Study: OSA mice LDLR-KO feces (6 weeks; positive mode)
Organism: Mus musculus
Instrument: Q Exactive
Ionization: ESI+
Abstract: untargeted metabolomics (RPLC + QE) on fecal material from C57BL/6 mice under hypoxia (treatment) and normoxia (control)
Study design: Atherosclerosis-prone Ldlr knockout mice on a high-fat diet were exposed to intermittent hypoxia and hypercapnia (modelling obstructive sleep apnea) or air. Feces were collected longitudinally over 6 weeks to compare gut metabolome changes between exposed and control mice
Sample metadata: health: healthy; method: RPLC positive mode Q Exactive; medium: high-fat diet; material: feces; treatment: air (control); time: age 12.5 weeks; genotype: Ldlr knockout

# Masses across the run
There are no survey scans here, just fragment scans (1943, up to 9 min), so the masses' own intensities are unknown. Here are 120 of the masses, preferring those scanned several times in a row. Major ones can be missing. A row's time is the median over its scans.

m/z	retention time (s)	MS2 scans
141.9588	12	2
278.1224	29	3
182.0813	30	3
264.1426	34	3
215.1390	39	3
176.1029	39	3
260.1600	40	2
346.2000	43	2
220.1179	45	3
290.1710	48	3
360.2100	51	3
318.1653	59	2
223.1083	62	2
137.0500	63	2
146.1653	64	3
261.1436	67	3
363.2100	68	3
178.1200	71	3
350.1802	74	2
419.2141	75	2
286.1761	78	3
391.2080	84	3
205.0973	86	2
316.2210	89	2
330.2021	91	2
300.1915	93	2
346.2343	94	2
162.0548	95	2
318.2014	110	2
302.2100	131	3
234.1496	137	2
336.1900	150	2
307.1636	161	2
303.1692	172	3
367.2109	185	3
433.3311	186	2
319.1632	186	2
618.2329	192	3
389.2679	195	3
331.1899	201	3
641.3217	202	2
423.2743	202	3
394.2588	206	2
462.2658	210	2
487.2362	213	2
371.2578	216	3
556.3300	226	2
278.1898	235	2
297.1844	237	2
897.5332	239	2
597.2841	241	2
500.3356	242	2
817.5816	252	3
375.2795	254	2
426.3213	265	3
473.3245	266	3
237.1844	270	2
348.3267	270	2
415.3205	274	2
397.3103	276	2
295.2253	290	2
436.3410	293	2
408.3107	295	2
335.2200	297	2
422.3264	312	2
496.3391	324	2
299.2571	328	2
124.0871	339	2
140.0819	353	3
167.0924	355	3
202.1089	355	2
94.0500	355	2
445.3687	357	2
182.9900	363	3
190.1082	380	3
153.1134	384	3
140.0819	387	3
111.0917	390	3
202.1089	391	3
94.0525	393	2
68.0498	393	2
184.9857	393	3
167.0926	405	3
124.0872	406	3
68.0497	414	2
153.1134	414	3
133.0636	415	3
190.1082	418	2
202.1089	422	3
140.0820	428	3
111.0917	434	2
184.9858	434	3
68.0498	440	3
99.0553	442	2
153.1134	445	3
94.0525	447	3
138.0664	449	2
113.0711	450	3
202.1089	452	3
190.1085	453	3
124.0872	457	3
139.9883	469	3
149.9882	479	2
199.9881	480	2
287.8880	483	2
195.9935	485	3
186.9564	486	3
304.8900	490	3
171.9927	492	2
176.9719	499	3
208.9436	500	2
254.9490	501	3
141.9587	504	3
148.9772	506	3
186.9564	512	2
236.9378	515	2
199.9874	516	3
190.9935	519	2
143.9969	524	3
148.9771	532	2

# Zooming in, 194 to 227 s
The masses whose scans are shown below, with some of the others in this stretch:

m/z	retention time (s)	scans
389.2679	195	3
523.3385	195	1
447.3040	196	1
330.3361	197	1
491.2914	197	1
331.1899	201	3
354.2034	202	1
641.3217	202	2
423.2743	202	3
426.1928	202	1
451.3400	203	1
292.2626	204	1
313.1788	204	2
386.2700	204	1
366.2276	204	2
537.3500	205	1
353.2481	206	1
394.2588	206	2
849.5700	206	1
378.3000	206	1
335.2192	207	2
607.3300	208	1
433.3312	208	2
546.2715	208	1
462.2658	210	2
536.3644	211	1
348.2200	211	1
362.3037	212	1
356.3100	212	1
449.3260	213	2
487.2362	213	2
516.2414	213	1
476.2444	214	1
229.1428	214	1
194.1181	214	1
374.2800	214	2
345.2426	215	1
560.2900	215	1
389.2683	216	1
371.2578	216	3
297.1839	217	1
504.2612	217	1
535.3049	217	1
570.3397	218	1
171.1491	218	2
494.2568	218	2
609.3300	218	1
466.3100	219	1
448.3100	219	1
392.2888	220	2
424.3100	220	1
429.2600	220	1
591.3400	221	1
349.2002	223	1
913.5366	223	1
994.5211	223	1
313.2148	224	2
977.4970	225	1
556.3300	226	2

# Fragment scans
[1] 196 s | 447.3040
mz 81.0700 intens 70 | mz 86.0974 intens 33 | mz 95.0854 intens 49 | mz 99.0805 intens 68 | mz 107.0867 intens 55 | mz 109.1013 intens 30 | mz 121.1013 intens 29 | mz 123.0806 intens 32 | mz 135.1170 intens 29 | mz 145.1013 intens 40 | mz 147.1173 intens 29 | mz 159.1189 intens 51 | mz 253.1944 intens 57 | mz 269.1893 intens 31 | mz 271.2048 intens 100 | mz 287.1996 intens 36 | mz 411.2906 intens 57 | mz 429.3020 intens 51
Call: By mass alone: 145.1013 C11H13+, 109.1013 C8H13+, 95.0854 C7H11+, 86.0974 C5H12N+, 81.0700 C6H9+.

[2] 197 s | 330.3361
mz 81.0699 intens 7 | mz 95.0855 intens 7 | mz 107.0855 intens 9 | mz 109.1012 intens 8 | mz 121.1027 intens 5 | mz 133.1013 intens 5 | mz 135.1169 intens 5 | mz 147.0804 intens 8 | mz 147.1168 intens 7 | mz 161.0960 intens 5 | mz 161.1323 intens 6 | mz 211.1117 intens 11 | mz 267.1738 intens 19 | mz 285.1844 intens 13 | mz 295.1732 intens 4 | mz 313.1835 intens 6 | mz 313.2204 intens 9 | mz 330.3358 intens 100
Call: By mass alone: 109.1012 C8H13+, 107.0855 C8H11+, 95.0855 C7H11+, 81.0699 C6H9+.

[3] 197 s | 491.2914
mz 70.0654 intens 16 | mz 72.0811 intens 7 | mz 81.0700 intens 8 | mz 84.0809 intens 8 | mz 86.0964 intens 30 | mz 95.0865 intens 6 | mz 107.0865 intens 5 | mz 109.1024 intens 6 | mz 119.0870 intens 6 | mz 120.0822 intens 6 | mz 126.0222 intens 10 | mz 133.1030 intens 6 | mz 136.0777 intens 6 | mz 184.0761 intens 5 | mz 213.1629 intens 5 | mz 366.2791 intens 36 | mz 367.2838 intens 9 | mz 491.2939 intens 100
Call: By mass alone: 86.0964 C5H12N+, 84.0809 C5H10N+, 81.0700 C6H9+, 72.0811 C4H10N+, 70.0654 C4H8N+.

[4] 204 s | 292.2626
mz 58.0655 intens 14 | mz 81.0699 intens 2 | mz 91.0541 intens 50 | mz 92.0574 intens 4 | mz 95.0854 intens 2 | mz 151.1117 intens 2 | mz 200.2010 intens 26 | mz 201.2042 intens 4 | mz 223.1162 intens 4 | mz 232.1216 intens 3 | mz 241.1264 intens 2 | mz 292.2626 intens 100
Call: Fragment formulas: 200.2010 C12H26NO+, 151.1117 C10H15O+, 95.0854 C7H11+, 91.0541 C7H7+, 81.0699 C6H9+, 58.0655 C3H8N+. Ion C19H34NO+, likely [M]+ of C19H34NO; structure open. Class: Benzene and substituted derivatives.
Possible structures for C19H34NO [M]+ (probability):
  C[N+](C)(CCCCCCCCCCO)Cc1ccccc1 (in silico) 0.22
  other 0.78

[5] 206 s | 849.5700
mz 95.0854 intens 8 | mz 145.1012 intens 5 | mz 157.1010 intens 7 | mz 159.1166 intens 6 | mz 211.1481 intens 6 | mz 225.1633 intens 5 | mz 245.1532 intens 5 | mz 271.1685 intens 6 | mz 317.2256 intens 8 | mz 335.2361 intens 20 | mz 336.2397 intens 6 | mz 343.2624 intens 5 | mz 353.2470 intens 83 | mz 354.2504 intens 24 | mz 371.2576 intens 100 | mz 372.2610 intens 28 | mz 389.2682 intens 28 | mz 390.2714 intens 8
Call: Fragments: 389.2682 C24H37O4+, 371.2576 C24H35O3+, 353.2470 C24H33O2+, 335.2361 C24H31O+. The ion is C48H81O12+. Class: Steroids and steroid derivatives.

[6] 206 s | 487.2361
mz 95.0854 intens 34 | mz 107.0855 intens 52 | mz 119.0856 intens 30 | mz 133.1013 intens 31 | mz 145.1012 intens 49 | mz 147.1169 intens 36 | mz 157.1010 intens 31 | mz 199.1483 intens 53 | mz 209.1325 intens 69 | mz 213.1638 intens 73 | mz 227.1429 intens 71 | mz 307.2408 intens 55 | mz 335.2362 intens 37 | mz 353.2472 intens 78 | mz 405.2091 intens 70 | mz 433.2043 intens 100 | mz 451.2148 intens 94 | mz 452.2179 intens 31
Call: Assigned ions: 451.2148 C24H35O6S+, 433.2043 C24H33O5S+, 405.2091 C23H33O4S+, 227.1429 C16H19O+, 213.1638 C16H21+, 209.1325 C16H17+. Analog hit: 3-alpha-7-beta-12-keto | CC(CCC(=O)O)C1CCC2C3C(O)CC4CC(O)CCC4(C)C3CC(=O)C12C | [M+H]+ | delta +79.9568 | +O3S. (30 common, 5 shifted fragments) So [M+H]+ of C24H38O8S. The scaffold is a hypothesis.

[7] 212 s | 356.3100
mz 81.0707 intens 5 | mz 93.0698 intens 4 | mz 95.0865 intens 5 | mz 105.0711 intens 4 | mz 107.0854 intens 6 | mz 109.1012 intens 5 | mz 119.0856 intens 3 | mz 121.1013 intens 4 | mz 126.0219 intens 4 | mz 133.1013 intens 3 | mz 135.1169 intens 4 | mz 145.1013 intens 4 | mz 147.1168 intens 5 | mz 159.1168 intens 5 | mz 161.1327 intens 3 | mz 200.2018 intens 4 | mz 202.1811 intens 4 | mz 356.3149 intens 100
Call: By mass alone: 147.1168 C11H15+, 109.1012 C8H13+, 107.0854 C8H11+, 95.0865 C7H11+, 81.0707 C6H9+.

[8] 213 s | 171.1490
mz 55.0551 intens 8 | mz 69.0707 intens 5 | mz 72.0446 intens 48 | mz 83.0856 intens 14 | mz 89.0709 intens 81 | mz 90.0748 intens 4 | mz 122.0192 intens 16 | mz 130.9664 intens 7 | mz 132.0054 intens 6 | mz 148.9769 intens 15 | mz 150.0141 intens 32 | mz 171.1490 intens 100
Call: Fragment formulas: 89.0709 C3H9N2O+, 83.0856 C6H11+, 72.0446 C3H6NO+. Tentatively 3-Cyclohexyl-1,1-dimethylurea, CN(C)C(=O)NC1CCCCC1 (C9H18N2O, [M+H]+).
Possible structures for C9H18N2O [M+H]+ (probability):
  3-Cyclohexyl-1,1-dimethylurea, CN(C)C(=O)NC1CCCCC1 0.62
  other 0.38

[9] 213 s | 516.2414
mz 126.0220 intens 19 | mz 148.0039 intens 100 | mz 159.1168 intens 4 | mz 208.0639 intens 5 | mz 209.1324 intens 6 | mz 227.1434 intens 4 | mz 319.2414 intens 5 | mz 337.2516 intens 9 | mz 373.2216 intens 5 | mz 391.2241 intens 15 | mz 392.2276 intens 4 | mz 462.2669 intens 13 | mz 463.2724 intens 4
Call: Ion C26H39NNaO6S+, likely [M+Na]+ of C26H39NO6S; structure open. Class: Steroids and steroid derivatives.

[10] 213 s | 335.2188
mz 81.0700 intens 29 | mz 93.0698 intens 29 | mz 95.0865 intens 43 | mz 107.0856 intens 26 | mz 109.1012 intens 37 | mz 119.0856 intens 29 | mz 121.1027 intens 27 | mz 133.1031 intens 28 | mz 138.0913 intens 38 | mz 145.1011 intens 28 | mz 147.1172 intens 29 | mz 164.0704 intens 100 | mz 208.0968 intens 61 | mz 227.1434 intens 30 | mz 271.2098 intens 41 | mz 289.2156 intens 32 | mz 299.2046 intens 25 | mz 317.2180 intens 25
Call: By mass alone: 119.0856 C9H11+, 109.1012 C8H13+, 95.0865 C7H11+, 93.0698 C7H9+, 81.0700 C6H9+.

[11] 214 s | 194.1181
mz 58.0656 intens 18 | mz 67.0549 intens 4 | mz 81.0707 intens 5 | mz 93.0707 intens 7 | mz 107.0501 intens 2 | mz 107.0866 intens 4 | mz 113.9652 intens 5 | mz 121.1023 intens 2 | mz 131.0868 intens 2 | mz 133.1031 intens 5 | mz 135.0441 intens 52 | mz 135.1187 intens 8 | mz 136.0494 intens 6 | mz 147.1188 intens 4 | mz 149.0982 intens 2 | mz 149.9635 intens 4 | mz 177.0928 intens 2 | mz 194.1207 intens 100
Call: Losses from the precursor: C3H9N to 135.0441. By mass alone: 107.0866 C8H11+, 93.0707 C7H9+, 81.0707 C6H9+, 67.0549 C5H7+, 58.0656 C3H8N+. Candidate ion formulas, none certain: C11H16NO2+, score 0.40.

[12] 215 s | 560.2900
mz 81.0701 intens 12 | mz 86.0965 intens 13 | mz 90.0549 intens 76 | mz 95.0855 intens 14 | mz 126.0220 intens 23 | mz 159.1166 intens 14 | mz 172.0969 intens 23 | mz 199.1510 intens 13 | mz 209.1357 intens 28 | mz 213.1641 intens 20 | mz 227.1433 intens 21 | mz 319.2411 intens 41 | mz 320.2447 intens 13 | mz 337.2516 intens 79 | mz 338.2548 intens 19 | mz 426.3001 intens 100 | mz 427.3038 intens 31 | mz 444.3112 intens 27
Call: Ion C27H46NO9S+, likely [M+H]+ of C27H45NO9S; structure open. Class: Steroids and steroid derivatives.

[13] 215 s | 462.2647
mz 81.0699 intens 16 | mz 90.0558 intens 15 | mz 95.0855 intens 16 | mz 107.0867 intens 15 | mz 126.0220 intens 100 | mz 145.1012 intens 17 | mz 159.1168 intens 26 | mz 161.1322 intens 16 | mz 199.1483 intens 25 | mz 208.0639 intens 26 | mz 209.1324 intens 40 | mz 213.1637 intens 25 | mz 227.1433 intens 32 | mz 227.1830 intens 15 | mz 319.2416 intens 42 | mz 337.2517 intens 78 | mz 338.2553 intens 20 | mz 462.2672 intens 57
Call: Best ion formula, uncertain: C26H40NO4S+.

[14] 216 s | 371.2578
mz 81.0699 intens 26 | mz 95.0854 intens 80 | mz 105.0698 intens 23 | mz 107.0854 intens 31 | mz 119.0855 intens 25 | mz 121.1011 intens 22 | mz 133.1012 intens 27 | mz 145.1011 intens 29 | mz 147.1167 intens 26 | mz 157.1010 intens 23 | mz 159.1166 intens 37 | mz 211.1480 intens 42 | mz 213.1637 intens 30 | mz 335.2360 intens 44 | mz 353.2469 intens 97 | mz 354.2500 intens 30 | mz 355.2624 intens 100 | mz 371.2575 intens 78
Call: Losses from the precursor: H2O to 353.2469, 2 H2O to 335.2360. Fragments: 353.2469 C24H33O2+, 335.2360 C24H31O+, 211.1480 C16H19+, 159.1166 C12H15+, 107.0854 C8H11+, 95.0854 C7H11+. The ion is C24H35O3+. Class: Steroids and steroid derivatives. Possibly formed in the source.

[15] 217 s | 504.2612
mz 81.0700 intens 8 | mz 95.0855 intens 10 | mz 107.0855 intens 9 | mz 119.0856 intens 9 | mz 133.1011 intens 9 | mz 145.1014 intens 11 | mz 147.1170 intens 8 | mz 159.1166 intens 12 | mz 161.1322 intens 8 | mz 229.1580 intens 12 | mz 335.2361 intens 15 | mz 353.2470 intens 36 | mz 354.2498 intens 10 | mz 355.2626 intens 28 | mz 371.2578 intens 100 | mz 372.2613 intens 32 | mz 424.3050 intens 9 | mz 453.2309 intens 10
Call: Appears at about the same time as scan 6, and the two masses fit one molecule, C24H38O8S, as [M+H]+ there and [M+NH4]+ here. So this ion is probably C24H42NO8S+.

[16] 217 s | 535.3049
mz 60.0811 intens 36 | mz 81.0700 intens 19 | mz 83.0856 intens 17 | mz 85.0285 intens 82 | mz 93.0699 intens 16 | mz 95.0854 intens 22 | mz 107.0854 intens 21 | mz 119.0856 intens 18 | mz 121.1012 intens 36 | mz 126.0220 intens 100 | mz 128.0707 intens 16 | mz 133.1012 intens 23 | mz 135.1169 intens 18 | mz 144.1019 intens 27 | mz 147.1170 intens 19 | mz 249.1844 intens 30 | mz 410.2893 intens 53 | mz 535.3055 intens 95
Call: Assigned ions: 410.2893 C23H40NO5+, 249.1844 C16H25O2+, 126.0220 C2H8NO3S+, 121.1012 C9H13+, 85.0285 C4H5O2+, 60.0811 C3H10N+. Ion C25H47N2O8S+, likely [M+H]+ of C25H46N2O8S; structure open.
Possible structures for C25H46N2O8S [M+H]+ (probability):
  C[N+](C)(C)CC(CC(=O)[O-])OC(=O)CCCCCCCC=CCCCCCC(=O)NCCS(=O)(=O)O (in silico) 0.18
  other 0.82

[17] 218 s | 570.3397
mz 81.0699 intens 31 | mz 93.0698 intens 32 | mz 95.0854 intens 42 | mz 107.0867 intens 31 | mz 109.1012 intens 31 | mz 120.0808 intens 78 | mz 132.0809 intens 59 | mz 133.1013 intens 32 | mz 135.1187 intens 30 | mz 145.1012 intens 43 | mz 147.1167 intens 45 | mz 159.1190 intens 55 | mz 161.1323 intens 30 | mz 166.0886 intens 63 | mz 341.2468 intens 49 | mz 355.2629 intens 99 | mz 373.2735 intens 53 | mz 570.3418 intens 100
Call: By mass alone: 147.1167 C11H15+, 145.1012 C11H13+, 132.0809 C9H10N+, 120.0808 C8H10N+, 95.0854 C7H11+.

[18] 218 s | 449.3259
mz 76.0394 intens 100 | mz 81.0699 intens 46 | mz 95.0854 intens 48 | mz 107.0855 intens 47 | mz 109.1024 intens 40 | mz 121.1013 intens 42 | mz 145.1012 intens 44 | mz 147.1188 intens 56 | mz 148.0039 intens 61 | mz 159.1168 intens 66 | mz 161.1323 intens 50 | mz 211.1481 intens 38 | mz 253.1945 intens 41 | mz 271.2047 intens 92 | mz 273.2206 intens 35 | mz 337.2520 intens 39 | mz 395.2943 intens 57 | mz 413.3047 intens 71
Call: Losses from the precursor: 2 H2O to 413.3047, 3 H2O to 395.2943. The ion is C27H45O5+. Class: Steroids and steroid derivatives. This scan alone may not settle the call.

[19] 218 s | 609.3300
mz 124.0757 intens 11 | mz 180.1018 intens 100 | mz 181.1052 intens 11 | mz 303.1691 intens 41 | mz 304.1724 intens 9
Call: Best ion formula, uncertain: C33H45N4O7+. Class: Tetrapyrroles and derivatives.

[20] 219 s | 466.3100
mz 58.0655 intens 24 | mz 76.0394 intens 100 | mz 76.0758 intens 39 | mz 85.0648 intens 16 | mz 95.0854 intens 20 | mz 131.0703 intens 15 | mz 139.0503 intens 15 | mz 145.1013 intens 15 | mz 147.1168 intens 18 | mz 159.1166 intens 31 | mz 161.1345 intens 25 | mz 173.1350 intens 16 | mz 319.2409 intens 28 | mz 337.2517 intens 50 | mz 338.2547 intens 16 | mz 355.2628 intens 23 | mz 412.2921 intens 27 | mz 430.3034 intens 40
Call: By mass alone: 159.1166 C12H15+, 95.0854 C7H11+, 76.0758 C3H10NO+, 76.0394 C2H6NO2+, 58.0655 C3H8N+.

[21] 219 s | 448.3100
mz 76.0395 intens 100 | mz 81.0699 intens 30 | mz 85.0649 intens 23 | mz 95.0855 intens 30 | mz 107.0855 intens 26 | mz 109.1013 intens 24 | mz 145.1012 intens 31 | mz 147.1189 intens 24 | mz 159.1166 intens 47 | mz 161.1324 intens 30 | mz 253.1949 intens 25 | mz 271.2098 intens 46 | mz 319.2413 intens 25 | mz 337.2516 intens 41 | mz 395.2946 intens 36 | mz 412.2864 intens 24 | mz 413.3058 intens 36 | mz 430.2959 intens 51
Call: By mass alone: 159.1166 C12H15+, 145.1012 C11H13+, 95.0855 C7H11+, 81.0699 C6H9+, 76.0395 C2H6NO2+.

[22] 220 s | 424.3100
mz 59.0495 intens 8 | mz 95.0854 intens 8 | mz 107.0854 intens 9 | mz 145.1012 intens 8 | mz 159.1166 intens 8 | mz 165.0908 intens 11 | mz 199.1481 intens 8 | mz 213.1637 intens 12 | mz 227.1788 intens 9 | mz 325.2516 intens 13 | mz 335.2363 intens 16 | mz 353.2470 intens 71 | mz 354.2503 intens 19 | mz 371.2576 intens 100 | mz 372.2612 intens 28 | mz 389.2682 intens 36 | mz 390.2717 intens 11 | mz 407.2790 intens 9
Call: By mass alone: 159.1166 C12H15+, 145.1012 C11H13+, 107.0854 C8H11+, 95.0854 C7H11+, 59.0495 C3H7O+.

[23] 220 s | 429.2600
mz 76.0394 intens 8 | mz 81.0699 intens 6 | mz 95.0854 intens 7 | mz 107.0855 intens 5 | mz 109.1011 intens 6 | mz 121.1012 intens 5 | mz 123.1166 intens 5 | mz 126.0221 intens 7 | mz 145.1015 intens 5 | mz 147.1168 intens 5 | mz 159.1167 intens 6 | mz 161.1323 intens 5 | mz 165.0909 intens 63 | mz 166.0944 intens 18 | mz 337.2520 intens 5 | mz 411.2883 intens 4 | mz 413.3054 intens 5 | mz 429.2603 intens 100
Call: Ion C24H38NaO5+, likely [M+Na]+ of C24H38O5; structure open. This scan alone may not settle the call.
Possible structures for C24H38O5 [M+Na]+ (probability):
  3alpha,6beta,7beta-Trihydroxy-5beta-chol-22-en-24-oic Acid, CC(C=CC(=O)O)C1CCC2C3C(O)C(O)C4CC(O)CCC4(C)C3CCC12C 0.05
  3-Dehydrocholic acid, CC(CCC(=O)O)C1CCC2C3C(O)CC4CC(=O)CCC4(C)C3CC(O)C12C 0.05
  other 0.90

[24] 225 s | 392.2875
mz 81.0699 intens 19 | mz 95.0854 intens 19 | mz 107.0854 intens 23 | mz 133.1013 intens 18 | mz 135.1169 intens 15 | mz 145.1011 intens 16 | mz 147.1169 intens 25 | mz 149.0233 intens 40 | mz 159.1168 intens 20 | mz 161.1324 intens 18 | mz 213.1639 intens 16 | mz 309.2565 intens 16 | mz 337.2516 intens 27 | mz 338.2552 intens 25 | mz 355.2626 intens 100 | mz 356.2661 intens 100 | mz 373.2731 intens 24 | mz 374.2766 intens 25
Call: Losses from the precursor: H2O to 374.2766, 2 H2O to 356.2661, 3 H2O to 338.2552. Ion C24H39O4+, likely [M+H]+ of C24H38O4; structure open. Class: Steroids and steroid derivatives. What was isolated is the M+1 isotope of that ion.

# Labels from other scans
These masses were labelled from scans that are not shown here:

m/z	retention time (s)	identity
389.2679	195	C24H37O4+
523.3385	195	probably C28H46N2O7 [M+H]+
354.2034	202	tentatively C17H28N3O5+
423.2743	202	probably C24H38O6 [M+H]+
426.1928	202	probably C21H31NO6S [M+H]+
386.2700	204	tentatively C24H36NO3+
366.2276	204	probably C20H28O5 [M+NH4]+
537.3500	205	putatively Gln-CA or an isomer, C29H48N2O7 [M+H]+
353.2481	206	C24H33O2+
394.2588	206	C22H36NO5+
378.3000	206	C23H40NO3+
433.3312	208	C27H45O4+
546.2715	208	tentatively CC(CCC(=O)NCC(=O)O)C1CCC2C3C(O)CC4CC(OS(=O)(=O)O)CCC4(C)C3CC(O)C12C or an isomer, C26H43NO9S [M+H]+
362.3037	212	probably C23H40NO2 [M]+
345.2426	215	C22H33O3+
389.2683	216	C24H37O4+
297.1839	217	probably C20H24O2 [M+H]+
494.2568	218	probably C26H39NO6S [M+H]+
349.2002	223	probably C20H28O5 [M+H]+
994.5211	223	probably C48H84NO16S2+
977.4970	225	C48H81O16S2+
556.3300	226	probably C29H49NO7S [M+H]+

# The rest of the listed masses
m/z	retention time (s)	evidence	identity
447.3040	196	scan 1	no label
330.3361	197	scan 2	no label
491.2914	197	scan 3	no label
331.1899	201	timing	probably [M+H-H2O]+ of the molecule that gives 366.2276 (C20H28O5)
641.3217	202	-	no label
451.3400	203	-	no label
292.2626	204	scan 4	probably C19H34NO [M]+
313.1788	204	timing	probably [M+H-2H2O]+ of the molecule that gives 366.2276 (C20H28O5)
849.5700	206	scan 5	C48H81O12+
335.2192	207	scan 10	no label
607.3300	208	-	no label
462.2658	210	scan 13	tentatively C26H40NO4S+
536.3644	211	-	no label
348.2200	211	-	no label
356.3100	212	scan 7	no label
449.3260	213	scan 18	probably C27H45O5+
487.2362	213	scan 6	probably C24H38O8S [M+H]+
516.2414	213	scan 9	probably C26H39NO6S [M+Na]+
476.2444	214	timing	probably [M+H-H2O]+ of the molecule that gives 494.2568 (C26H39NO6S)
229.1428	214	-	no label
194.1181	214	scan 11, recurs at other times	no label (perhaps background, or a peak's tail)
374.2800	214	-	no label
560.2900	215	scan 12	probably C27H45NO9S [M+H]+
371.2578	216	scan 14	C24H35O3+
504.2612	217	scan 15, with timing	probably [M+NH4]+ of the molecule that gives 487.2362 (C24H38O8S)
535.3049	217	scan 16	probably C25H46N2O8S [M+H]+
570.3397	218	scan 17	no label
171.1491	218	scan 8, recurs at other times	tentatively 3-Cyclohexyl-1,1-dimethylurea, C9H18N2O [M+H]+ (perhaps background, or a peak's tail)
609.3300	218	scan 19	tentatively C33H45N4O7+
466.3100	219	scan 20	no label
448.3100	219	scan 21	no label
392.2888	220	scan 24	perhaps an isotope peak of C24H39O4+
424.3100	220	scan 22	no label
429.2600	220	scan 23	probably C24H38O5 [M+Na]+
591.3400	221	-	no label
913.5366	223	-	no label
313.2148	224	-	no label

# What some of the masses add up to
- At 204 s, 3 masses probably come from one molecule, C20H28O5: 366.2276 [M+NH4]+, 331.1899 [M+H-H2O]+ and 313.1788 [M+H-2H2O]+.
- At 213 s, 2 masses probably come from one molecule, C24H38O8S: 487.2362 [M+H]+ and 504.2612 [M+NH4]+.
- At 218 s, 2 masses probably come from one molecule, C26H39NO6S: 494.2568 [M+H]+ and 476.2444 [M+H-H2O]+.